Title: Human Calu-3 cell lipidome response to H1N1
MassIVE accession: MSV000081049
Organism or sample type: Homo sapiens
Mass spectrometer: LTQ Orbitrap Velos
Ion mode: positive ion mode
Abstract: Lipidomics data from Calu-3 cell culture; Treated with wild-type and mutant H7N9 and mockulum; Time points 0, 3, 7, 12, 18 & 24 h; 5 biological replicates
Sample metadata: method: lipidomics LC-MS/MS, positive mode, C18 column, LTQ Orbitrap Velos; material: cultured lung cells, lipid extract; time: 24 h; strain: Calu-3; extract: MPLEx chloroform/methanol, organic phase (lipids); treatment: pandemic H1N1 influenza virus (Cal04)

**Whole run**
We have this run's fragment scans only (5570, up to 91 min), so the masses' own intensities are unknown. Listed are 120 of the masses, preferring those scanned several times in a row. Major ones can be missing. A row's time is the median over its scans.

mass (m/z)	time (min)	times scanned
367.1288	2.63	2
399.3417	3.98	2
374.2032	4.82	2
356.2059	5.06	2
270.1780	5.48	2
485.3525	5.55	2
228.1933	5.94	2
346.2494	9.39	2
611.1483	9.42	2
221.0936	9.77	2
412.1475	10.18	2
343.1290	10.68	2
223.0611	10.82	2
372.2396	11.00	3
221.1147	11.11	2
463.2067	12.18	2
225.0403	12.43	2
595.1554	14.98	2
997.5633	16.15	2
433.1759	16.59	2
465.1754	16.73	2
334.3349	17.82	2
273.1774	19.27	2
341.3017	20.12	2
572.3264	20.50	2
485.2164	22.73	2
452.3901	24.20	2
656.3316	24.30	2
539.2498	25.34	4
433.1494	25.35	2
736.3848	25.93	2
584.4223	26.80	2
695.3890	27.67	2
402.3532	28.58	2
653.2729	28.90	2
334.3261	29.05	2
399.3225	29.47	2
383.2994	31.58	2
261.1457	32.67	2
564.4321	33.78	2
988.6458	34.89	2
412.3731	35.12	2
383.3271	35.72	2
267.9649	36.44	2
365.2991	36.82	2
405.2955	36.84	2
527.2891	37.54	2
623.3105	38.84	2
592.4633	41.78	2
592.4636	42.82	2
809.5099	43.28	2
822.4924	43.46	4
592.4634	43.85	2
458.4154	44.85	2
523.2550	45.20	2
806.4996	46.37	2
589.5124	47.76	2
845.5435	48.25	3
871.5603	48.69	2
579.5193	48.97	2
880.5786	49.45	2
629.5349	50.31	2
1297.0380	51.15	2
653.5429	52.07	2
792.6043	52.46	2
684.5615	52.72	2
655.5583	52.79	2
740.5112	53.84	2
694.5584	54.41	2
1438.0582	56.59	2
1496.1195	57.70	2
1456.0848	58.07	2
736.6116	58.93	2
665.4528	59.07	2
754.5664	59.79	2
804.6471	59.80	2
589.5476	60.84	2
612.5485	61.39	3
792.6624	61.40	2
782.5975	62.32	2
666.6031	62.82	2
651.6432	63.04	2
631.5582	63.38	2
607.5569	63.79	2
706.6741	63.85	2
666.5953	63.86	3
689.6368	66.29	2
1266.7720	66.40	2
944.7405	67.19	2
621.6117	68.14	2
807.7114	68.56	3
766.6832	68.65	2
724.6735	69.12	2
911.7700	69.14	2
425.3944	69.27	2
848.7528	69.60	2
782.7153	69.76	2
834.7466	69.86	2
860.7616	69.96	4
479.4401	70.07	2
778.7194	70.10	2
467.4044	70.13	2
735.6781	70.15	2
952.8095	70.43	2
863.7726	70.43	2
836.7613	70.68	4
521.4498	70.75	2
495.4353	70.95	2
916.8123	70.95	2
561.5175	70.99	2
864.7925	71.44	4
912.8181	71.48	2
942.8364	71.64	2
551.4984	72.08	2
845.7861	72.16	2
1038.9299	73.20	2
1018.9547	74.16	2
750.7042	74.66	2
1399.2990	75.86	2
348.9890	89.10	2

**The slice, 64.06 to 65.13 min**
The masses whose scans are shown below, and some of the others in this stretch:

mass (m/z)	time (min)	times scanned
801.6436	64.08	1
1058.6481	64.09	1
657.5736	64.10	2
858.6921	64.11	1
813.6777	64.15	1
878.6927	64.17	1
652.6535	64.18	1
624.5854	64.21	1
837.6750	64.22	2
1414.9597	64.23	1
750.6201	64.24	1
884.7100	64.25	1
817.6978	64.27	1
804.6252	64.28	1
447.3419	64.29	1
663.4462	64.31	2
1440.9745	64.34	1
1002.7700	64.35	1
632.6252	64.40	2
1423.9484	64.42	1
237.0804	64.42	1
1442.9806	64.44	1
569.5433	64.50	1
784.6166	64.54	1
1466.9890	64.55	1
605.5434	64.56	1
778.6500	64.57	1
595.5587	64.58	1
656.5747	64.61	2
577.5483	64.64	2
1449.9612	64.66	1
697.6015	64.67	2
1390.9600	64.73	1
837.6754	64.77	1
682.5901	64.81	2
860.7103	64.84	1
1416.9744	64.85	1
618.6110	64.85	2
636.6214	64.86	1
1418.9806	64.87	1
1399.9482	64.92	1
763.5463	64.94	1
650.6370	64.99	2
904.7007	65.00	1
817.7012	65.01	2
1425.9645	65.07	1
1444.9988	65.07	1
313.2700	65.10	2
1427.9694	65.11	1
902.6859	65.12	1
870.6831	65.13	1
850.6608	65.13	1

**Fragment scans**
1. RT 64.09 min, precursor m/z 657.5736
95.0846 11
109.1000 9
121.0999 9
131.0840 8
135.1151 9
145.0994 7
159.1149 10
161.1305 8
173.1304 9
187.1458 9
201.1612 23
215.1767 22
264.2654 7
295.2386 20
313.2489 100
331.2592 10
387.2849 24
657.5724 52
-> Ion formula C43H77O4+; adduct and structure open.
Peak assignments:
657.5724: precursor
387.2849: C25H39O3+
331.2592: C22H35O2+
313.2489: C22H33O+
295.2386: C22H31+
215.1767: C16H23+
201.1612: C15H21+
187.1458: C14H19+
173.1304: C13H17+
161.1305: C12H17+
159.1149: C12H15+
145.0994: C11H13+
135.1151: C10H15+
131.0840: C10H11+
121.0999: C9H13+
109.1000: C8H13+
95.0846: C7H11+

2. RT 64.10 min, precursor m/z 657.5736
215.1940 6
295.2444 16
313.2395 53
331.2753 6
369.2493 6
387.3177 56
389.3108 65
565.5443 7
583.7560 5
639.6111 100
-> Ion formula C43H77O4+; adduct and structure open. A better scan would help confirm this. Some main peaks are unassigned, so the spectrum may be mixed.

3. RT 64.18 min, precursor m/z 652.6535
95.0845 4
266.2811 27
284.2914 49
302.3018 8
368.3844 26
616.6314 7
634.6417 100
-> Likely formula C42H85NO3 ([M+H]+, ion C42H86NO3+).
Peak assignments:
634.6417: C42H84NO2+
616.6314: C42H82NO+
368.3844: C24H50NO+
302.3018: C18H40NO2+
284.2914: C18H38NO+
266.2811: C18H36N+
95.0845: C7H11+

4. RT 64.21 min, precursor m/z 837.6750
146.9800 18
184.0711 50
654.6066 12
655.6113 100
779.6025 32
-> Ion formula C47H95N2NaO6P+; adduct and structure open.
Peak assignments:
146.9800: C2H5NaO4P+

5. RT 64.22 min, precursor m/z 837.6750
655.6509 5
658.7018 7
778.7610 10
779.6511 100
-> Ion formula C47H95N2NaO6P+; adduct and structure open. A better scan would help confirm this.

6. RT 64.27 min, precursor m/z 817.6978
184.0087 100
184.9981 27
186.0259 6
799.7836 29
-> Tentative composition C47H96N2O6P+. What was isolated is the M+2 isotope of that ion.

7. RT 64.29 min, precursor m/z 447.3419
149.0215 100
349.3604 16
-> Candidate ion formulas, none certain: C28H47O4+ 0.31.

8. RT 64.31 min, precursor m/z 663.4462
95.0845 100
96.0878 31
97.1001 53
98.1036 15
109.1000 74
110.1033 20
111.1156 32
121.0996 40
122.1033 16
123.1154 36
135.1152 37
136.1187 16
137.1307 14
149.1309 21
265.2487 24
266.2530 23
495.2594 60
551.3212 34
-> Tentatively Tris(2,4-di-tert-butylphenyl)phosphate, CC(C)(C)c1ccc(OP(=O)(Oc2ccc(C(C)(C)C)cc2C(C)(C)C)Oc2ccc(C(C)(C)C)cc2C(C)(C)C)c(C(C)(C)C)c1 (C42H63O4P, [M+H]+). A better scan would help confirm this.
Structure candidates for C42H63O4P [M+H]+, most likely first:
67% Tris(2,4-di-tert-butylphenyl)phosphate, CC(C)(C)c1ccc(OP(=O)(Oc2ccc(C(C)(C)C)cc2C(C)(C)C)Oc2ccc(C(C)(C)C)cc2C(C)(C)C)c(C(C)(C)C)c1
4% tris(3,5-ditert-butylphenyl) phosphate, CC(C)(C)c1cc(OP(=O)(Oc2cc(C(C)(C)C)cc(C(C)(C)C)c2)Oc2cc(C(C)(C)C)cc(C(C)(C)C)c2)cc(C(C)(C)C)c1
29% other
Peak assignments:
551.3212: C34H48O4P+
495.2594: C30H40O4P+
265.2487: C18H33O+
149.1309: C11H17+
137.1307: C10H17+
135.1152: C10H15+
123.1154: C9H15+
121.0996: C9H13+
111.1156: C8H15+
109.1000: C8H13+
97.1001: C7H13+
95.0845: C7H11+

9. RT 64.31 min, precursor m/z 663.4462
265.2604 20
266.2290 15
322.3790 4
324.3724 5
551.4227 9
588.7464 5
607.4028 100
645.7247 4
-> Tentative composition C42H64O4P+. A better scan would help confirm this.

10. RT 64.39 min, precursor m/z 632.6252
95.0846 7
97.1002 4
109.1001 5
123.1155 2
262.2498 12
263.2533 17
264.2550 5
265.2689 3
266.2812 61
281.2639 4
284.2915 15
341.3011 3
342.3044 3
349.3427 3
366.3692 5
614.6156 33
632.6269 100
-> Low-mass fragments fit 109.1001 C8H13+, 97.1002 C7H13+, 95.0846 C7H11+.

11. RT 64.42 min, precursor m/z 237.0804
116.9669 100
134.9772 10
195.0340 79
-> Reads as inorganic or metal-containing ion.

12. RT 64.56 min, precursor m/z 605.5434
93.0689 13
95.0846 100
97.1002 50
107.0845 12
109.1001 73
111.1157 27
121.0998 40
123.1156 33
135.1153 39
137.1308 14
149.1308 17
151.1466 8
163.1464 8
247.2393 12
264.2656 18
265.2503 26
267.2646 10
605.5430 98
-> Likely formula C39H74O5 ([M+H-H2O]+, ion C39H73O4+).
Peak assignments:
605.5430: precursor
267.2646: C18H35O+
265.2503: C18H33O+
247.2393: C18H31+
163.1464: C12H19+
151.1466: C11H19+
149.1308: C11H17+
137.1308: C10H17+
135.1153: C10H15+
123.1156: C9H15+
121.0998: C9H13+
111.1157: C8H15+
109.1001: C8H13+
107.0845: C8H11+
97.1002: C7H13+
95.0846: C7H11+
93.0689: C7H9+

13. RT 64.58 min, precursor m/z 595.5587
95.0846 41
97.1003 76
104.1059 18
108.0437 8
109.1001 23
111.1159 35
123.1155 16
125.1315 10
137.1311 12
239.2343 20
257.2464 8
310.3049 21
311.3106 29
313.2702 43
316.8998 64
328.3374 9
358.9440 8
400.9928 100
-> Tentative composition C38H75O4+.
Peak assignments:
313.2702: C19H37O3+
239.2343: C16H31O+
137.1311: C10H17+
125.1315: C9H17+
123.1155: C9H15+
111.1159: C8H15+
109.1001: C8H13+
97.1003: C7H13+
95.0846: C7H11+

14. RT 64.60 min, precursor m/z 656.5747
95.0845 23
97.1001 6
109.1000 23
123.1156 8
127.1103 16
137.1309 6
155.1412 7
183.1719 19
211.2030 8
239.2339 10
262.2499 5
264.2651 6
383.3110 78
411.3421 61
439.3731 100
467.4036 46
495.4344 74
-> [M+NH4]+ of TG 36:0, C39H74O6 (rule-based lipid annotation).
Peak assignments:
495.4344: C31H59O4+
467.4036: C29H55O4+
439.3731: C27H51O4+
411.3421: C25H47O4+
383.3110: C23H43O4+
264.2651: C18H34N+
262.2499: C18H32N+
239.2339: C16H31O+
211.2030: C14H27O+
183.1719: C12H23O+
155.1412: C10H19O+
137.1309: C10H17+
127.1103: C8H15O+
123.1156: C9H15+
109.1000: C8H13+
97.1001: C7H13+
95.0845: C7H11+

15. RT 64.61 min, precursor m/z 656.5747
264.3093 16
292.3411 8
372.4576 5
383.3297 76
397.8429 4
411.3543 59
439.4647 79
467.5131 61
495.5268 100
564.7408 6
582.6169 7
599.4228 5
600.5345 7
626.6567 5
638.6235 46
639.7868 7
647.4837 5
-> Ion formula C39H78NO6+; adduct and structure open. A better scan would help confirm this.

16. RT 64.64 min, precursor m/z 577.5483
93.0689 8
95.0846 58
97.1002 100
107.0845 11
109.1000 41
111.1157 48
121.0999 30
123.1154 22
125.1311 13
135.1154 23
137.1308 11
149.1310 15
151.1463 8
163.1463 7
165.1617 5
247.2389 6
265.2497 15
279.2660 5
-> Tentative composition C38H73O3+. This ion alone may not settle the call.
Peak assignments:
279.2660: C19H35O+
265.2497: C18H33O+
247.2389: C18H31+
165.1617: C12H21+
163.1463: C12H19+
151.1463: C11H19+
149.1310: C11H17+
137.1308: C10H17+
135.1154: C10H15+
125.1311: C9H17+
123.1154: C9H15+
121.0999: C9H13+
111.1157: C8H15+
109.1000: C8H13+
107.0845: C8H11+
97.1002: C7H13+
95.0846: C7H11+
93.0689: C7H9+

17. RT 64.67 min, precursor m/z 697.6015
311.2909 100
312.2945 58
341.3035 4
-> Tentative composition C41H81N2O6+. This ion alone may not settle the call.
Peak assignments:
311.2909: C20H39O2+

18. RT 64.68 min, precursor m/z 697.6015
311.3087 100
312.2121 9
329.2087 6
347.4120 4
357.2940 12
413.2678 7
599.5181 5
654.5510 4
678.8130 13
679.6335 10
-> Tentative composition C41H81N2O6+. This ion alone may not settle the call.

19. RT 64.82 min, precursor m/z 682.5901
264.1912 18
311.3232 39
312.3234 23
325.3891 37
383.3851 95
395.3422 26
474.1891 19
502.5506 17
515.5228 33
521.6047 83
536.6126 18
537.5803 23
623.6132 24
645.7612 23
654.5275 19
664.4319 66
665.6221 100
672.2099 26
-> Ion formula C41H80NO6+; adduct and structure open. A better scan would help confirm this.

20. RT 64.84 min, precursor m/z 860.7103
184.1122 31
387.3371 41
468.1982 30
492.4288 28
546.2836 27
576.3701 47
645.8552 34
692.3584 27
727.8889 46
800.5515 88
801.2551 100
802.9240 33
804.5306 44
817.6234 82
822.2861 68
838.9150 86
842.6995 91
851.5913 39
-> Tentative composition C49H98NO10+.

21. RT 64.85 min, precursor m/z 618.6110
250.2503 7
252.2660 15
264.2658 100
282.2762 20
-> Level 3: Cer 18:1;O2/23:0 | C41H81NO3 | [M+H-H2O]+. Double-bond positions are not determined.
Peak assignments:
282.2762: C18H36NO+
264.2658: C18H34N+
252.2660: C17H34N+
250.2503: C17H32N+

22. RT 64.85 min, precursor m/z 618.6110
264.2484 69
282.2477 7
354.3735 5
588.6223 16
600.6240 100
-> Ion formula C41H80NO2+; adduct and structure open. A better scan would help confirm this. Some main peaks are unassigned, so the spectrum may be mixed.

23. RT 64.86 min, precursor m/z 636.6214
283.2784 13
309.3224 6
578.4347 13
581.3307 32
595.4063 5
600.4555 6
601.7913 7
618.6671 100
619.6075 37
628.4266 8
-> Tentative composition C41H82NO3+. This ion alone may not settle the call. Some main peaks are unassigned, so the spectrum may be mixed.

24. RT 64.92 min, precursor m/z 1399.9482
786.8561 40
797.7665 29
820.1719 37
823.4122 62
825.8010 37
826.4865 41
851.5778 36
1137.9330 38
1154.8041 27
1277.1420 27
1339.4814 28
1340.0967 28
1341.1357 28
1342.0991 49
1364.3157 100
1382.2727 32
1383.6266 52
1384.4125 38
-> Tentative composition C75H142NaO17P2+. Some main peaks are unassigned, so the spectrum may be mixed.

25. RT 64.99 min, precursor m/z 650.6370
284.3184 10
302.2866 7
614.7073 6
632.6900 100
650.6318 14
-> Reads as inorganic or metal-containing ion.

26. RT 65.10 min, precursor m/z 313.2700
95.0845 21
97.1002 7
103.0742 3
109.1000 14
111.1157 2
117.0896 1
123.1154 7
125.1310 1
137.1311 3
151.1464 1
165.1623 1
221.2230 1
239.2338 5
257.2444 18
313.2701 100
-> Probably MG 16:0, C19H38O4, as [M+H-H2O]+.
Peak assignments:
313.2701: precursor
257.2444: C16H33O2+
239.2338: C16H31O+
221.2230: C16H29+
165.1623: C12H21+
151.1464: C11H19+
137.1311: C10H17+
125.1310: C9H17+
123.1154: C9H15+
117.0896: C6H13O2+
111.1157: C8H15+
109.1000: C8H13+
103.0742: C5H11O2+
97.1002: C7H13+
95.0845: C7H11+

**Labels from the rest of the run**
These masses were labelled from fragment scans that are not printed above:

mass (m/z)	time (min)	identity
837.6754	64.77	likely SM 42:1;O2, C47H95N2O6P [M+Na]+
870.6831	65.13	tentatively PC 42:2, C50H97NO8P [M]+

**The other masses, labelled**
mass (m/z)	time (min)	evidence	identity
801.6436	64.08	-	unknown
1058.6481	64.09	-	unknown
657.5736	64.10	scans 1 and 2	C43H77O4+
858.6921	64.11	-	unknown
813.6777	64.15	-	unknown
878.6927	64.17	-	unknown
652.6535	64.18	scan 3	probably C42H85NO3 [M+H]+
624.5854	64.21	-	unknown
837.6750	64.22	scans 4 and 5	C47H95N2NaO6P+
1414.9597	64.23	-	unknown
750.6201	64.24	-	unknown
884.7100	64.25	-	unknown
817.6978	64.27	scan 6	perhaps an isotope peak of C47H96N2O6P+
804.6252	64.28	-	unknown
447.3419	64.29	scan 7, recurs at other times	unknown (perhaps background, or a peak's tail)
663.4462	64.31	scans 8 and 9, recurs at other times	tentatively Tris(2,4-di-tert-butylphenyl)phosphate, C42H63O4P [M+H]+, usually a lab contaminant (perhaps background, or a peak's tail)
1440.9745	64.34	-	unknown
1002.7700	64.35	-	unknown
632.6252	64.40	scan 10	unknown
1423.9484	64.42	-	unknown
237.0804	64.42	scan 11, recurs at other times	probably an inorganic or metal-containing ion (perhaps background, or a peak's tail)
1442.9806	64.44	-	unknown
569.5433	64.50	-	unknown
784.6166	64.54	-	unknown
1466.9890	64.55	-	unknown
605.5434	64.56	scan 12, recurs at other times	probably C39H74O5 [M+H-H2O]+ (perhaps background, or a peak's tail)
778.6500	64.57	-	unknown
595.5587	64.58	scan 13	tentatively C38H75O4+
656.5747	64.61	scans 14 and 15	TG 36:0, C39H74O6 [M+NH4]+
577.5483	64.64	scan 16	tentatively C38H73O3+
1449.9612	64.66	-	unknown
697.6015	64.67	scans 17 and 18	tentatively C41H81N2O6+
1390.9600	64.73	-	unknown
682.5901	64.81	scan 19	probably C41H80NO6+
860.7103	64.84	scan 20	tentatively C49H98NO10+
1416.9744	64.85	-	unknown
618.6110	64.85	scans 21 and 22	Cer 18:1;O2/23:0, C41H81NO3 [M+H-H2O]+
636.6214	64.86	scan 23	tentatively C41H82NO3+ (the spectrum may be mixed)
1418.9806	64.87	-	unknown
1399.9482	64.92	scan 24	tentatively C75H142NaO17P2+ (the spectrum may be mixed)
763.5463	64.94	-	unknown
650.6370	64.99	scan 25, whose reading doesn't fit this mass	unknown
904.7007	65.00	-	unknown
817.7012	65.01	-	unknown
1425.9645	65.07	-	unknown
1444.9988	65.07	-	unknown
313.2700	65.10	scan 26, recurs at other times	likely MG 16:0, C19H38O4 [M+H-H2O]+ (perhaps background, or a peak's tail)
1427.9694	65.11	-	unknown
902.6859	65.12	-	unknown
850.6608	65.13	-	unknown